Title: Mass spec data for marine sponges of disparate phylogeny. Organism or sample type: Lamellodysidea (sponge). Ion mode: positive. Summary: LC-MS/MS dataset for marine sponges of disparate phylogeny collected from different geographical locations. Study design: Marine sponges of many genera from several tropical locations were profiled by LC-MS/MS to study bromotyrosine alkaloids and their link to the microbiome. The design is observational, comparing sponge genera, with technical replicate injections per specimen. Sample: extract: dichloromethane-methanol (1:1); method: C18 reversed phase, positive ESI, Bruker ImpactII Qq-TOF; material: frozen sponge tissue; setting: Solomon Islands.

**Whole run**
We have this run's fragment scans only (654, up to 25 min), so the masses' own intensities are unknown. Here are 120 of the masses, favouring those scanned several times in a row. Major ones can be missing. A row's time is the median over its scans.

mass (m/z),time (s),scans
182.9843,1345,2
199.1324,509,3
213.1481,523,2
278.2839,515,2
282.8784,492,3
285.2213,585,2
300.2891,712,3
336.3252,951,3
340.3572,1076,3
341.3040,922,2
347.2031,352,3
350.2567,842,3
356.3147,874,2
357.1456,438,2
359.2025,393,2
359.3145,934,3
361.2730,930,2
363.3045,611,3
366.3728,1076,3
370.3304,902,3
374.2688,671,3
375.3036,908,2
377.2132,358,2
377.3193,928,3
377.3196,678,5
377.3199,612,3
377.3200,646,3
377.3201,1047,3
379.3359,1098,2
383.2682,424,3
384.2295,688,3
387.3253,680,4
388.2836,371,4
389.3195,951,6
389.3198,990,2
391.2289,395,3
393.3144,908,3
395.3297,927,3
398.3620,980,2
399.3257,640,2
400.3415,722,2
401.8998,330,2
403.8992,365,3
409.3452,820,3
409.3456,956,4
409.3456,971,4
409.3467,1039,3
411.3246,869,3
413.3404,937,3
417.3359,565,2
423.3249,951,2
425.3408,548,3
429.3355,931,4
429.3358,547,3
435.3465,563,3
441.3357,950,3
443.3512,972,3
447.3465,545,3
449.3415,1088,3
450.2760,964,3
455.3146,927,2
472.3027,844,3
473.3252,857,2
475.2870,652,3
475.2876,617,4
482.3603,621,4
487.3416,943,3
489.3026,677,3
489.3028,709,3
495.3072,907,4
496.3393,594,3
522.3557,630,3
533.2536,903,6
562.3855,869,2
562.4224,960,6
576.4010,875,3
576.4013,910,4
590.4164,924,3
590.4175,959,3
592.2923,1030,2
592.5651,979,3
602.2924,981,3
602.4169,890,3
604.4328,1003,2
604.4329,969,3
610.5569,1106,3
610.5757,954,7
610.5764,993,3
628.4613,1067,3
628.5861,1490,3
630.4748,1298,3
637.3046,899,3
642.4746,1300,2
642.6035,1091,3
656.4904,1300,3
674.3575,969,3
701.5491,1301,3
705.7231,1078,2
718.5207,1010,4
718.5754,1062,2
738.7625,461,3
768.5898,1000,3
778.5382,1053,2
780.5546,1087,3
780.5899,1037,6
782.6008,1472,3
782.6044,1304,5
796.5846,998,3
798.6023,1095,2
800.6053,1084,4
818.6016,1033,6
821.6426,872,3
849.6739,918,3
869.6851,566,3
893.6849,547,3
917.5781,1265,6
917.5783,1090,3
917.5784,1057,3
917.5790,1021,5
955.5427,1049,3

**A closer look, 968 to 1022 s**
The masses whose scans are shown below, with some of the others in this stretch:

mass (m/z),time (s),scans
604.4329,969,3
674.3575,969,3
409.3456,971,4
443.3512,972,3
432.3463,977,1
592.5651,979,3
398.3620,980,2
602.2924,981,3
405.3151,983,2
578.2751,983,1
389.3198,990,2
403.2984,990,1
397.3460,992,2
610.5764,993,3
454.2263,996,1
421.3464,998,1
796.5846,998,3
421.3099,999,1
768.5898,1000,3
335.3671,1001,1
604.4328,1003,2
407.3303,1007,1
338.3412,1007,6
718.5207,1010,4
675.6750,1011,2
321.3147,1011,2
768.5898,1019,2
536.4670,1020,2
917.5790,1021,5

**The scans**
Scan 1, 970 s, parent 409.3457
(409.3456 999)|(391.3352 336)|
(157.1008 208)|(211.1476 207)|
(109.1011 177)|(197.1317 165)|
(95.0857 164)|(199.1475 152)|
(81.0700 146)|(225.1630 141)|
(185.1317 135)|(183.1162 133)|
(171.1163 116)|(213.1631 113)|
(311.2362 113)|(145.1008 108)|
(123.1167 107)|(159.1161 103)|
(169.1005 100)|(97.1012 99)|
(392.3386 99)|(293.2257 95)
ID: Tentative composition C29H45O+. Estimated probability 0.81.
Peak formulas, by exact mass: m/z 81.0700 C6H9+; m/z 95.0857 C7H11+; m/z 97.1012 C7H13+; m/z 109.1011 C8H13+; m/z 123.1167 C9H15+; m/z 145.1008 C11H13+; m/z 157.1008 C12H13+; m/z 159.1161 C12H15+; m/z 169.1005 C13H13+; m/z 171.1163 C13H15+; m/z 183.1162 C14H15+; m/z 185.1317 C14H17+; m/z 197.1317 C15H17+; m/z 199.1475 C15H19+; m/z 211.1476 C16H19+; m/z 213.1631 C16H21+; m/z 225.1630 C17H21+; m/z 293.2257 C22H29+; m/z 311.2362 C22H31O+ (C7H14 lost); m/z 391.3352 C29H43+ (H2O lost); m/z 409.3456 C29H45O+ precursor

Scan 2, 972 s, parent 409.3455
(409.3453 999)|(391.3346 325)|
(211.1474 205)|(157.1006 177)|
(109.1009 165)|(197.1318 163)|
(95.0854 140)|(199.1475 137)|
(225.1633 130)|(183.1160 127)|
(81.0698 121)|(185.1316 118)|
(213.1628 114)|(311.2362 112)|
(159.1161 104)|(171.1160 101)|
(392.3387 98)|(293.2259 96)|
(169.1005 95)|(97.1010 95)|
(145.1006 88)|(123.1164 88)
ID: Tentative composition C29H45O+. Estimated probability 0.81. Likely class: Steroids and steroid derivatives.
Peak formulas, by exact mass: m/z 81.0698 C6H9+; m/z 95.0854 C7H11+; m/z 97.1010 C7H13+; m/z 109.1009 C8H13+; m/z 123.1164 C9H15+; m/z 145.1006 C11H13+; m/z 157.1006 C12H13+; m/z 159.1161 C12H15+; m/z 169.1005 C13H13+; m/z 171.1160 C13H15+; m/z 183.1160 C14H15+; m/z 185.1316 C14H17+; m/z 197.1318 C15H17+; m/z 199.1475 C15H19+; m/z 211.1474 C16H19+; m/z 213.1628 C16H21+; m/z 225.1633 C17H21+; m/z 293.2259 C22H29+; m/z 311.2362 C22H31O+ (C7H14 lost); m/z 391.3346 C29H43+ (H2O lost); m/z 409.3453 C29H45O+ precursor

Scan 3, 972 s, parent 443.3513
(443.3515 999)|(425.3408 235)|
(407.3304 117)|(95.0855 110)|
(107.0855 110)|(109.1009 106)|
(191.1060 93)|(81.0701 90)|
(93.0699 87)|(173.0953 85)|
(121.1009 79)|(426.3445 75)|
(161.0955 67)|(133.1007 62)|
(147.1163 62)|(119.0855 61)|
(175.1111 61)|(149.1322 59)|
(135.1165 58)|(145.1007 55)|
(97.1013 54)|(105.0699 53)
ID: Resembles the [M+H]+ spectrum of Ergosterol peroxide (CC(C)C(C)C=CC(C)C1CCC2C1(C)CCC1C23C=CC2(CC(O)CCC12C)OO3, m/z 429.3363); the precursor differs by +CH2. Likely C29H46O3, observed as [M+H]+. Reads as one more CH2 (methylated form or homolog). The scaffold is a hypothesis.
Peak formulas, by exact mass: m/z 81.0701 C6H9+; m/z 93.0699 C7H9+; m/z 95.0855 C7H11+; m/z 97.1013 C7H13+; m/z 105.0699 C8H9+; m/z 107.0855 C8H11+; m/z 109.1009 C8H13+; m/z 119.0855 C9H11+; m/z 121.1009 C9H13+; m/z 133.1007 C10H13+; m/z 135.1165 C10H15+; m/z 145.1007 C11H13+; m/z 147.1163 C11H15+; m/z 149.1322 C11H17+; m/z 161.0955 C11H13O+; m/z 173.0953 C12H13O+; m/z 175.1111 C12H15O+; m/z 191.1060 C12H15O2+; m/z 407.3304 C29H43O+ (2 H2O lost); m/z 425.3408 C29H45O2+ (H2O lost); m/z 443.3515 C29H47O3+ precursor

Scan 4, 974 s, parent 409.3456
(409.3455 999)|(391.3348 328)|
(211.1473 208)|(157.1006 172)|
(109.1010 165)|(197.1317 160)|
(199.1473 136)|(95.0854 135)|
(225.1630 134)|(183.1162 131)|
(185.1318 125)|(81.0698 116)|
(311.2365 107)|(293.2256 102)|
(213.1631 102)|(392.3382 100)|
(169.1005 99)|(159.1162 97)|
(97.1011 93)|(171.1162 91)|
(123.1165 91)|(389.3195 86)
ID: Tentative composition C29H45O+. Estimated probability 0.81. Likely class: Steroids and steroid derivatives.
Peak formulas, by exact mass: m/z 81.0698 C6H9+; m/z 95.0854 C7H11+; m/z 97.1011 C7H13+; m/z 109.1010 C8H13+; m/z 123.1165 C9H15+; m/z 157.1006 C12H13+; m/z 159.1162 C12H15+; m/z 169.1005 C13H13+; m/z 171.1162 C13H15+; m/z 183.1162 C14H15+; m/z 185.1318 C14H17+; m/z 197.1317 C15H17+; m/z 199.1473 C15H19+; m/z 211.1473 C16H19+; m/z 213.1631 C16H21+; m/z 225.1630 C17H21+; m/z 293.2256 C22H29+; m/z 311.2365 C22H31O+ (C7H14 lost); m/z 391.3348 C29H43+ (H2O lost); m/z 409.3455 C29H45O+ precursor

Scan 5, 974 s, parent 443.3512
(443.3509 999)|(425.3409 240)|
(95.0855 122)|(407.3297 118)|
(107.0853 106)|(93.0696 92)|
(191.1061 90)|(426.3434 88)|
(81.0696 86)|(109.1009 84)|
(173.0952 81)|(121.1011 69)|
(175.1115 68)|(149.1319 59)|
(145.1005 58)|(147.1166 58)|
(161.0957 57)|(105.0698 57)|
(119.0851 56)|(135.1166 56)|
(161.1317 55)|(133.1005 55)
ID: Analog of Ergosterol peroxide (CC(C)C(C)C=CC(C)C1CCC2C1(C)CCC1C23C=CC2(CC(O)CCC12C)OO3); mass difference +14.0157, +CH2. Likely C29H46O3, observed as [M+H]+. Suggests one more CH2 (methylated form or homolog). Treat the relationship as a lead only.
Peak formulas, by exact mass: m/z 81.0696 C6H9+; m/z 93.0696 C7H9+; m/z 95.0855 C7H11+; m/z 105.0698 C8H9+; m/z 107.0853 C8H11+; m/z 109.1009 C8H13+; m/z 119.0851 C9H11+; m/z 121.1011 C9H13+; m/z 133.1005 C10H13+; m/z 135.1166 C10H15+; m/z 145.1005 C11H13+; m/z 147.1166 C11H15+; m/z 149.1319 C11H17+; m/z 161.0957 C11H13O+; m/z 161.1317 C12H17+; m/z 173.0952 C12H13O+; m/z 175.1115 C12H15O+; m/z 191.1061 C12H15O2+; m/z 407.3297 C29H43O+ (2 H2O lost); m/z 425.3409 C29H45O2+ (H2O lost); m/z 443.3509 C29H47O3+ precursor

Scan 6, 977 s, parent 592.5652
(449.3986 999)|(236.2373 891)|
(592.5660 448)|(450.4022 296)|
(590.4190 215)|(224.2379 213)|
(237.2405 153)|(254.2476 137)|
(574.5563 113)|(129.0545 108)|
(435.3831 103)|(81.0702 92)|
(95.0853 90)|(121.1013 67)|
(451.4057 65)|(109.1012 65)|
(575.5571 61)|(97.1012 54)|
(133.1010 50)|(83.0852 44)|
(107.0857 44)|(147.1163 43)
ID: A weak lead: Cer 38:2;O2, C38H73NO3, [M+H]+. Estimated probability 0.56.
Peak formulas, by exact mass: m/z 81.0702 C6H9+; m/z 83.0852 C6H11+; m/z 95.0853 C7H11+; m/z 97.1012 C7H13+; m/z 107.0857 C8H11+; m/z 109.1012 C8H13+; m/z 121.1013 C9H13+; m/z 129.0545 C6H9O3+; m/z 133.1010 C10H13+; m/z 147.1163 C11H15+; m/z 224.2379 C15H30N+; m/z 236.2373 C16H30N+; m/z 254.2476 C16H32NO+; m/z 435.3831 C28H51O3+; m/z 449.3986 C29H53O3+; m/z 574.5563 C38H72NO2+ (H2O lost); m/z 592.5660 C38H74NO3+ precursor

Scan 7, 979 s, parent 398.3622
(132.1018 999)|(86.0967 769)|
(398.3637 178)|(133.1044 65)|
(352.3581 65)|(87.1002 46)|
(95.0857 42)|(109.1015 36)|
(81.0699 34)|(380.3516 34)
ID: C24H47NO3, [M+H]+, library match (level 2). SMILES CCCCCCCCCCCCCCCCCC(=O)NC(CC(C)C)C(=O)O Branching and double-bond position are not determined by this spectrum.
Peak formulas, by exact mass: m/z 81.0699 C6H9+; m/z 86.0967 C5H12N+; m/z 95.0857 C7H11+; m/z 109.1015 C8H13+; m/z 132.1018 C6H14NO2+; m/z 398.3637 C24H48NO3+ precursor

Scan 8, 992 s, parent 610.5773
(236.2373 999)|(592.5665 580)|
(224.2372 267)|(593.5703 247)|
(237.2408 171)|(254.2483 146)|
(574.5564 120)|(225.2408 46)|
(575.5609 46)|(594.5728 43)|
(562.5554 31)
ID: A weak lead: Cer 38:1;O3, C38H75NO4, [M+H]+. Estimated probability 0.63.
Peak formulas, by exact mass: m/z 224.2372 C15H30N+; m/z 236.2373 C16H30N+; m/z 254.2483 C16H32NO+; m/z 574.5564 C38H72NO2+ (2 H2O lost); m/z 592.5665 C38H74NO3+ (H2O lost)

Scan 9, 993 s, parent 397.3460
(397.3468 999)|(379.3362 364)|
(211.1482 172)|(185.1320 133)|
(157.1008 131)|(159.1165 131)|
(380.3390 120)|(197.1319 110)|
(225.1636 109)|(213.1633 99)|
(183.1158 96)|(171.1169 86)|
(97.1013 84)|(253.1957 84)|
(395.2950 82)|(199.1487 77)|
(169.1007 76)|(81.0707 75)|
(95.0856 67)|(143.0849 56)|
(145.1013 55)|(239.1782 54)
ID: The ion is C28H45O+. Estimated probability 1.00. Likely class: Steroids and steroid derivatives.
Peak formulas, by exact mass: m/z 81.0707 C6H9+; m/z 95.0856 C7H11+; m/z 97.1013 C7H13+; m/z 143.0849 C11H11+; m/z 145.1013 C11H13+; m/z 157.1008 C12H13+; m/z 159.1165 C12H15+; m/z 169.1007 C13H13+; m/z 171.1169 C13H15+; m/z 183.1158 C14H15+; m/z 185.1320 C14H17+; m/z 197.1319 C15H17+; m/z 199.1487 C15H19+; m/z 211.1482 C16H19+; m/z 213.1633 C16H21+; m/z 225.1636 C17H21+; m/z 239.1782 C18H23+; m/z 253.1957 C19H25+; m/z 379.3362 C28H43+ (H2O lost); m/z 397.3468 C28H45O+ precursor

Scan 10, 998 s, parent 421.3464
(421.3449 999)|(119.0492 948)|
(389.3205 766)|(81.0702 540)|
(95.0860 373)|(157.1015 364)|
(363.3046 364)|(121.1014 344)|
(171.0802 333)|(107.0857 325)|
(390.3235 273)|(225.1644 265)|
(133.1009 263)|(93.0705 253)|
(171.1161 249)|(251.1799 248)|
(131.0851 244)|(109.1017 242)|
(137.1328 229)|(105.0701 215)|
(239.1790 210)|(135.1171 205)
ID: Tentative composition C30H45O+. Estimated probability 0.70.
Peak formulas, by exact mass: m/z 81.0702 C6H9+; m/z 93.0705 C7H9+; m/z 95.0860 C7H11+; m/z 105.0701 C8H9+; m/z 107.0857 C8H11+; m/z 109.1017 C8H13+; m/z 119.0492 C8H7O+; m/z 121.1014 C9H13+; m/z 131.0851 C10H11+; m/z 133.1009 C10H13+; m/z 135.1171 C10H15+; m/z 137.1328 C10H17+; m/z 157.1015 C12H13+; m/z 171.0802 C12H11O+; m/z 171.1161 C13H15+; m/z 225.1644 C17H21+; m/z 239.1790 C18H23+; m/z 251.1799 C19H23+; m/z 363.3046 C27H39+ (C3H6O lost); m/z 389.3205 C29H41+ (CH4O lost); m/z 421.3449 C30H45O+ precursor

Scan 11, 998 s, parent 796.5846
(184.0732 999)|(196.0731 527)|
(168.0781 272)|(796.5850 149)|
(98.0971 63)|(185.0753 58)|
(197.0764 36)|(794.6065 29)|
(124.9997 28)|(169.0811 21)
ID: Formula only (level 4): ion C45H83NO8P+; adduct uncertain.
Peak formulas, by exact mass: m/z 98.0971 C6H12N+; m/z 168.0781 C5H15NO3P+; m/z 184.0732 C5H15NO4P+; m/z 196.0731 C6H15NO4P+; m/z 796.5850 C45H83NO8P+ precursor

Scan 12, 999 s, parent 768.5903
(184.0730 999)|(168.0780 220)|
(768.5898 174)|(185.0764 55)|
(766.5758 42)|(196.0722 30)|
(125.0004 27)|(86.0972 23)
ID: Lipid: PC O-36:4 (C44H82NO7P, [M+H]+).
Peak formulas, by exact mass: m/z 168.0780 C5H15NO3P+; m/z 184.0730 C5H15NO4P+; m/z 768.5898 C44H83NO7P+ precursor

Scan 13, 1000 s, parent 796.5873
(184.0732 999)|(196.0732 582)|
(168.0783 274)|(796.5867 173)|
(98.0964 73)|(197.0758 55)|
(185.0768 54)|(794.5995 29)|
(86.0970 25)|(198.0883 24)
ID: Tentative composition C45H83NO8P+. Estimated probability 0.51. Likely class: Glycerophospholipids.
Peak formulas, by exact mass: m/z 98.0964 C6H12N+; m/z 168.0783 C5H15NO3P+; m/z 184.0732 C5H15NO4P+; m/z 196.0732 C6H15NO4P+; m/z 796.5867 C45H83NO8P+ precursor

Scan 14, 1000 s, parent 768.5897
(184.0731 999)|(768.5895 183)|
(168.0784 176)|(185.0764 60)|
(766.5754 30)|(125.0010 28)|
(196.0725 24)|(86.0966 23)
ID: [M+H]+ of PC O-36:4, C44H82NO7P (rule-based lipid annotation).
Peak formulas, by exact mass: m/z 168.0784 C5H15NO3P+; m/z 184.0731 C5H15NO4P+; m/z 768.5895 C44H83NO7P+ precursor

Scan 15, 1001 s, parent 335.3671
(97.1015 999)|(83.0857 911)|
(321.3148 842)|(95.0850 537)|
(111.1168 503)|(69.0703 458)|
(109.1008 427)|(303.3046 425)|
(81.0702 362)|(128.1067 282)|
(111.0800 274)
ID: Tentative composition C24H47+. Estimated probability 0.59.
Peak formulas, by exact mass: m/z 69.0703 C5H9+; m/z 81.0702 C6H9+; m/z 83.0857 C6H11+; m/z 95.0850 C7H11+; m/z 97.1015 C7H13+; m/z 109.1008 C8H13+; m/z 111.1168 C8H15+

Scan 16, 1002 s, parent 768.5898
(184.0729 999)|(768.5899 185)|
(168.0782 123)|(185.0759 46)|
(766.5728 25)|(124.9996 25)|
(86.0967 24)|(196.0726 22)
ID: Level 3: PC O-36:4 | C44H82NO7P | [M+H]+.
Peak formulas, by exact mass: m/z 168.0782 C5H15NO3P+; m/z 184.0729 C5H15NO4P+; m/z 768.5899 C44H83NO7P+ precursor

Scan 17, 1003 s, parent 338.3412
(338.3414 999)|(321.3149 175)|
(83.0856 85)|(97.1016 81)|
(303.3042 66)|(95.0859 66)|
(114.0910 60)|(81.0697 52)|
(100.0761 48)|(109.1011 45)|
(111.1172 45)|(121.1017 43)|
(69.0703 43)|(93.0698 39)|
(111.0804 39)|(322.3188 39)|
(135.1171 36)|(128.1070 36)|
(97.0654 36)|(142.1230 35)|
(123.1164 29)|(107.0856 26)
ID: Likely formula C22H43NO ([M+H]+, ion C22H44NO+). Estimated probability 0.96. Likely class: Fatty Acyls.
Peak formulas, by exact mass: m/z 69.0703 C5H9+; m/z 81.0697 C6H9+; m/z 83.0856 C6H11+; m/z 93.0698 C7H9+; m/z 95.0859 C7H11+; m/z 97.0654 C6H9O+; m/z 97.1016 C7H13+; m/z 100.0761 C5H10NO+; m/z 107.0856 C8H11+; m/z 109.1011 C8H13+; m/z 111.0804 C7H11O+; m/z 111.1172 C8H15+; m/z 114.0910 C6H12NO+; m/z 121.1017 C9H13+; m/z 123.1164 C9H15+; m/z 128.1070 C7H14NO+; m/z 135.1171 C10H15+; m/z 142.1230 C8H16NO+; m/z 303.3042 C22H39+ (H2O + NH3 lost); m/z 321.3149 C22H41O+ (NH3 lost); m/z 338.3414 C22H44NO+ precursor

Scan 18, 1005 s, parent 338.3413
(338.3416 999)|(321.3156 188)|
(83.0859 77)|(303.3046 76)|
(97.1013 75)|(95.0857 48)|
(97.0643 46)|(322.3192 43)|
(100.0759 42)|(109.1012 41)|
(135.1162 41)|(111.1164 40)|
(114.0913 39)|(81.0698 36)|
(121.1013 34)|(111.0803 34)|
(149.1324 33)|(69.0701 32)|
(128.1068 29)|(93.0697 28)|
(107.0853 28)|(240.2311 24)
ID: Likely formula C22H43NO ([M+H]+, ion C22H44NO+). Estimated probability 0.97.
Peak formulas, by exact mass: m/z 69.0701 C5H9+; m/z 81.0698 C6H9+; m/z 83.0859 C6H11+; m/z 93.0697 C7H9+; m/z 95.0857 C7H11+; m/z 97.0643 C6H9O+; m/z 97.1013 C7H13+; m/z 100.0759 C5H10NO+; m/z 107.0853 C8H11+; m/z 109.1012 C8H13+; m/z 111.0803 C7H11O+; m/z 111.1164 C8H15+; m/z 114.0913 C6H12NO+; m/z 121.1013 C9H13+; m/z 128.1068 C7H14NO+; m/z 135.1162 C10H15+; m/z 149.1324 C11H17+; m/z 240.2311 C15H30NO+ (C7H14 lost); m/z 303.3046 C22H39+ (H2O + NH3 lost); m/z 321.3156 C22H41O+ (NH3 lost); m/z 338.3416 C22H44NO+ precursor

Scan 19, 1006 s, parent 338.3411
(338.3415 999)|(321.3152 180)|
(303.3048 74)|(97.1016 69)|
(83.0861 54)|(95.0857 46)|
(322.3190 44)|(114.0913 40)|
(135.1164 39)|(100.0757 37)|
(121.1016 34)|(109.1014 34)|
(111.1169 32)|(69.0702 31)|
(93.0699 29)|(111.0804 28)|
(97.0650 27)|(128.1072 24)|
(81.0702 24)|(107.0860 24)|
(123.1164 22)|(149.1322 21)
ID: The ion is C22H44NO+. Estimated probability 1.00. Likely class: Fatty Acyls.
Peak formulas, by exact mass: m/z 69.0702 C5H9+; m/z 81.0702 C6H9+; m/z 83.0861 C6H11+; m/z 93.0699 C7H9+; m/z 95.0857 C7H11+; m/z 97.0650 C6H9O+; m/z 97.1016 C7H13+; m/z 100.0757 C5H10NO+; m/z 107.0860 C8H11+; m/z 109.1014 C8H13+; m/z 111.0804 C7H11O+; m/z 111.1169 C8H15+; m/z 114.0913 C6H12NO+; m/z 121.1016 C9H13+; m/z 123.1164 C9H15+; m/z 128.1072 C7H14NO+; m/z 135.1164 C10H15+; m/z 149.1322 C11H17+; m/z 303.3048 C22H39+ (H2O + NH3 lost); m/z 321.3152 C22H41O+ (NH3 lost); m/z 338.3415 C22H44NO+ precursor

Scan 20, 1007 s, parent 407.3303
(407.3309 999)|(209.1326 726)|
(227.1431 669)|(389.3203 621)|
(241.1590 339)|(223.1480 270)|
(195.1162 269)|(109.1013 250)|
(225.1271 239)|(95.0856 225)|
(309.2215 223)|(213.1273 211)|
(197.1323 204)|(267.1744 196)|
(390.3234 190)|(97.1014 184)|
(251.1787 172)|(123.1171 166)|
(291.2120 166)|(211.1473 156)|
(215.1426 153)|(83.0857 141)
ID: The ion is C29H43O+. Estimated probability 0.97.
Peak formulas, by exact mass: m/z 83.0857 C6H11+; m/z 95.0856 C7H11+; m/z 97.1014 C7H13+; m/z 109.1013 C8H13+; m/z 123.1171 C9H15+; m/z 195.1162 C15H15+; m/z 197.1323 C15H17+; m/z 209.1326 C16H17+; m/z 211.1473 C16H19+; m/z 213.1273 C15H17O+; m/z 215.1426 C15H19O+; m/z 223.1480 C17H19+; m/z 225.1271 C16H17O+; m/z 227.1431 C16H19O+; m/z 241.1590 C17H21O+; m/z 251.1787 C19H23+; m/z 267.1744 C19H23O+; m/z 309.2215 C22H29O+ (C7H14 lost); m/z 389.3203 C29H41+ (H2O lost); m/z 407.3309 C29H43O+ precursor

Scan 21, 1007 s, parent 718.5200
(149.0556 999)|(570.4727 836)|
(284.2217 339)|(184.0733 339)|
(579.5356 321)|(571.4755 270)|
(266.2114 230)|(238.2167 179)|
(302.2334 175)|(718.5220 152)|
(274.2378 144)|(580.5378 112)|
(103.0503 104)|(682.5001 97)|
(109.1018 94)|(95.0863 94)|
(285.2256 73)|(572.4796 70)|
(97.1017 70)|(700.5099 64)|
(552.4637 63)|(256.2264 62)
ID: By mass alone: 109.1018 C8H13+, 103.0503 C3H7N2O2+, 97.1017 C7H13+.

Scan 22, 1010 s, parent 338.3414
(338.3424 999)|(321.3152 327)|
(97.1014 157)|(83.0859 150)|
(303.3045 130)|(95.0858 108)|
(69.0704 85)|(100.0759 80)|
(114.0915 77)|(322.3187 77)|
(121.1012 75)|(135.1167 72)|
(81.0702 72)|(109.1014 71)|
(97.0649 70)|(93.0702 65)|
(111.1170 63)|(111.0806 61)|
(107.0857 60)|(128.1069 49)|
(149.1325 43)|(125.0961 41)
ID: The ion is C22H44NO+. Estimated probability 1.00. Likely class: Fatty Acyls.
Peak formulas, by exact mass: m/z 69.0704 C5H9+; m/z 81.0702 C6H9+; m/z 83.0859 C6H11+; m/z 93.0702 C7H9+; m/z 95.0858 C7H11+; m/z 97.0649 C6H9O+; m/z 97.1014 C7H13+; m/z 100.0759 C5H10NO+; m/z 107.0857 C8H11+; m/z 109.1014 C8H13+; m/z 111.0806 C7H11O+; m/z 111.1170 C8H15+; m/z 114.0915 C6H12NO+; m/z 121.1012 C9H13+; m/z 125.0961 C8H13O+; m/z 128.1069 C7H14NO+; m/z 135.1167 C10H15+; m/z 149.1325 C11H17+; m/z 303.3045 C22H39+ (H2O + NH3 lost); m/z 321.3152 C22H41O+ (NH3 lost); m/z 338.3424 C22H44NO+ precursor

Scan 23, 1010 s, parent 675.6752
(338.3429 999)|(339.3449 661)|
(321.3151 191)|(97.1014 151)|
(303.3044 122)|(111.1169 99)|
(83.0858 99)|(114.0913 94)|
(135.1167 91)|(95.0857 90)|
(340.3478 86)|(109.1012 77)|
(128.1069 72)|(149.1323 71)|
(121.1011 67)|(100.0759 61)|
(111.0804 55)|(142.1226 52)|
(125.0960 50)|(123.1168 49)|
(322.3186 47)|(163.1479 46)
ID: The ion is C44H87N2O2+. Estimated probability 0.99. Likely class: Fatty Acyls.
Peak formulas, by exact mass: m/z 83.0858 C6H11+; m/z 95.0857 C7H11+; m/z 97.1014 C7H13+; m/z 100.0759 C5H10NO+; m/z 109.1012 C8H13+; m/z 111.0804 C7H11O+; m/z 111.1169 C8H15+; m/z 114.0913 C6H12NO+; m/z 121.1011 C9H13+; m/z 123.1168 C9H15+; m/z 125.0960 C8H13O+; m/z 128.1069 C7H14NO+; m/z 135.1167 C10H15+; m/z 142.1226 C8H16NO+; m/z 149.1323 C11H17+; m/z 163.1479 C12H19+; m/z 303.3044 C22H39+; m/z 321.3151 C22H41O+; m/z 338.3429 C22H44NO+

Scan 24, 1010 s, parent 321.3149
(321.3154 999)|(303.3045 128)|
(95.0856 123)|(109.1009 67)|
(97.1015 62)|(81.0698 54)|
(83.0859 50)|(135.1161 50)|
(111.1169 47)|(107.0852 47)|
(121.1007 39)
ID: The ion is C22H41O+. Estimated probability 1.00. Likely class: Fatty Acyls.
Peak formulas, by exact mass: m/z 81.0698 C6H9+; m/z 83.0859 C6H11+; m/z 95.0856 C7H11+; m/z 97.1015 C7H13+; m/z 107.0852 C8H11+; m/z 109.1009 C8H13+; m/z 111.1169 C8H15+; m/z 121.1007 C9H13+; m/z 135.1161 C10H15+; m/z 303.3045 C22H39+ (H2O lost); m/z 321.3154 C22H41O+ precursor

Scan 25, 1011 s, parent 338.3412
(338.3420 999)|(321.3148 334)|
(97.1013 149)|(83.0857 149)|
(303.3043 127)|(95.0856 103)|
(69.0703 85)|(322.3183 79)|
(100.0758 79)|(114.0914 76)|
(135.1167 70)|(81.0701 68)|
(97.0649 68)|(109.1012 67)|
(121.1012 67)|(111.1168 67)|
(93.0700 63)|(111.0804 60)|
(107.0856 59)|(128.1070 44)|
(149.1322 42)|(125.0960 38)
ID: The ion is C22H44NO+. Estimated probability 1.00. Likely class: Fatty Acyls.
Peak formulas, by exact mass: m/z 69.0703 C5H9+; m/z 81.0701 C6H9+; m/z 83.0857 C6H11+; m/z 93.0700 C7H9+; m/z 95.0856 C7H11+; m/z 97.0649 C6H9O+; m/z 97.1013 C7H13+; m/z 100.0758 C5H10NO+; m/z 107.0856 C8H11+; m/z 109.1012 C8H13+; m/z 111.0804 C7H11O+; m/z 111.1168 C8H15+; m/z 114.0914 C6H12NO+; m/z 121.1012 C9H13+; m/z 125.0960 C8H13O+; m/z 128.1070 C7H14NO+; m/z 135.1167 C10H15+; m/z 149.1322 C11H17+; m/z 303.3043 C22H39+ (H2O + NH3 lost); m/z 321.3148 C22H41O+ (NH3 lost); m/z 338.3420 C22H44NO+ precursor

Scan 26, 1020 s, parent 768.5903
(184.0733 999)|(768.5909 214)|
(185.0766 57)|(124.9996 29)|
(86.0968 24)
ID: [M+H]+ of PC O-36:4, C44H82NO7P (rule-based lipid annotation). Sum composition; the individual chains are not resolved.
Peak formulas, by exact mass: m/z 184.0733 C5H15NO4P+; m/z 768.5909 C44H83NO7P+ precursor

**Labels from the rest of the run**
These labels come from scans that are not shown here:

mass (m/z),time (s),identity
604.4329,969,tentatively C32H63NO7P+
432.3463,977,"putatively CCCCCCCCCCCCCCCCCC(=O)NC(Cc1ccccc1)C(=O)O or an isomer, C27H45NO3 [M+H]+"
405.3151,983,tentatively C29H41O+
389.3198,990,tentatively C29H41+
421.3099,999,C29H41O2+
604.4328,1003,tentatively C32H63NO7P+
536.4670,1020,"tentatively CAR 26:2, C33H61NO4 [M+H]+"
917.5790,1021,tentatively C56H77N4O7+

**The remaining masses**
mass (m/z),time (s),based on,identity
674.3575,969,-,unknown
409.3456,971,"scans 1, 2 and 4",tentatively C29H45O+
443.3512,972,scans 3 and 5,probably C29H46O3 [M+H]+
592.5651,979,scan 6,"tentatively Cer 38:2;O2, C38H73NO3 [M+H]+"
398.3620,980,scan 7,"putatively CCCCCCCCCCCCCCCCCC(=O)NC(CC(C)C)C(=O)O or an isomer, C24H47NO3 [M+H]+"
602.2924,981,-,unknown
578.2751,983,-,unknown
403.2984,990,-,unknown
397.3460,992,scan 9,C28H45O+
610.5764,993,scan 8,"tentatively Cer 38:1;O3, C38H75NO4 [M+H]+"
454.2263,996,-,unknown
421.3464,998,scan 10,tentatively C30H45O+
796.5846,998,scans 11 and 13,C45H83NO8P+
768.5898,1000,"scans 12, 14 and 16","PC O-36:4, C44H82NO7P [M+H]+"
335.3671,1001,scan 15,tentatively C24H47+
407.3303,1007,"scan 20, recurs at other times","C29H43O+ (perhaps background, or a peak's tail)"
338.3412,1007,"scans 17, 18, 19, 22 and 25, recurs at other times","probably C22H43NO [M+H]+ (perhaps background, or a peak's tail)"
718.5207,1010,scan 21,unknown
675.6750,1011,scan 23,C44H87N2O2+
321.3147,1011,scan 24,C22H41O+
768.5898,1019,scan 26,"PC O-36:4, C44H82NO7P [M+H]+"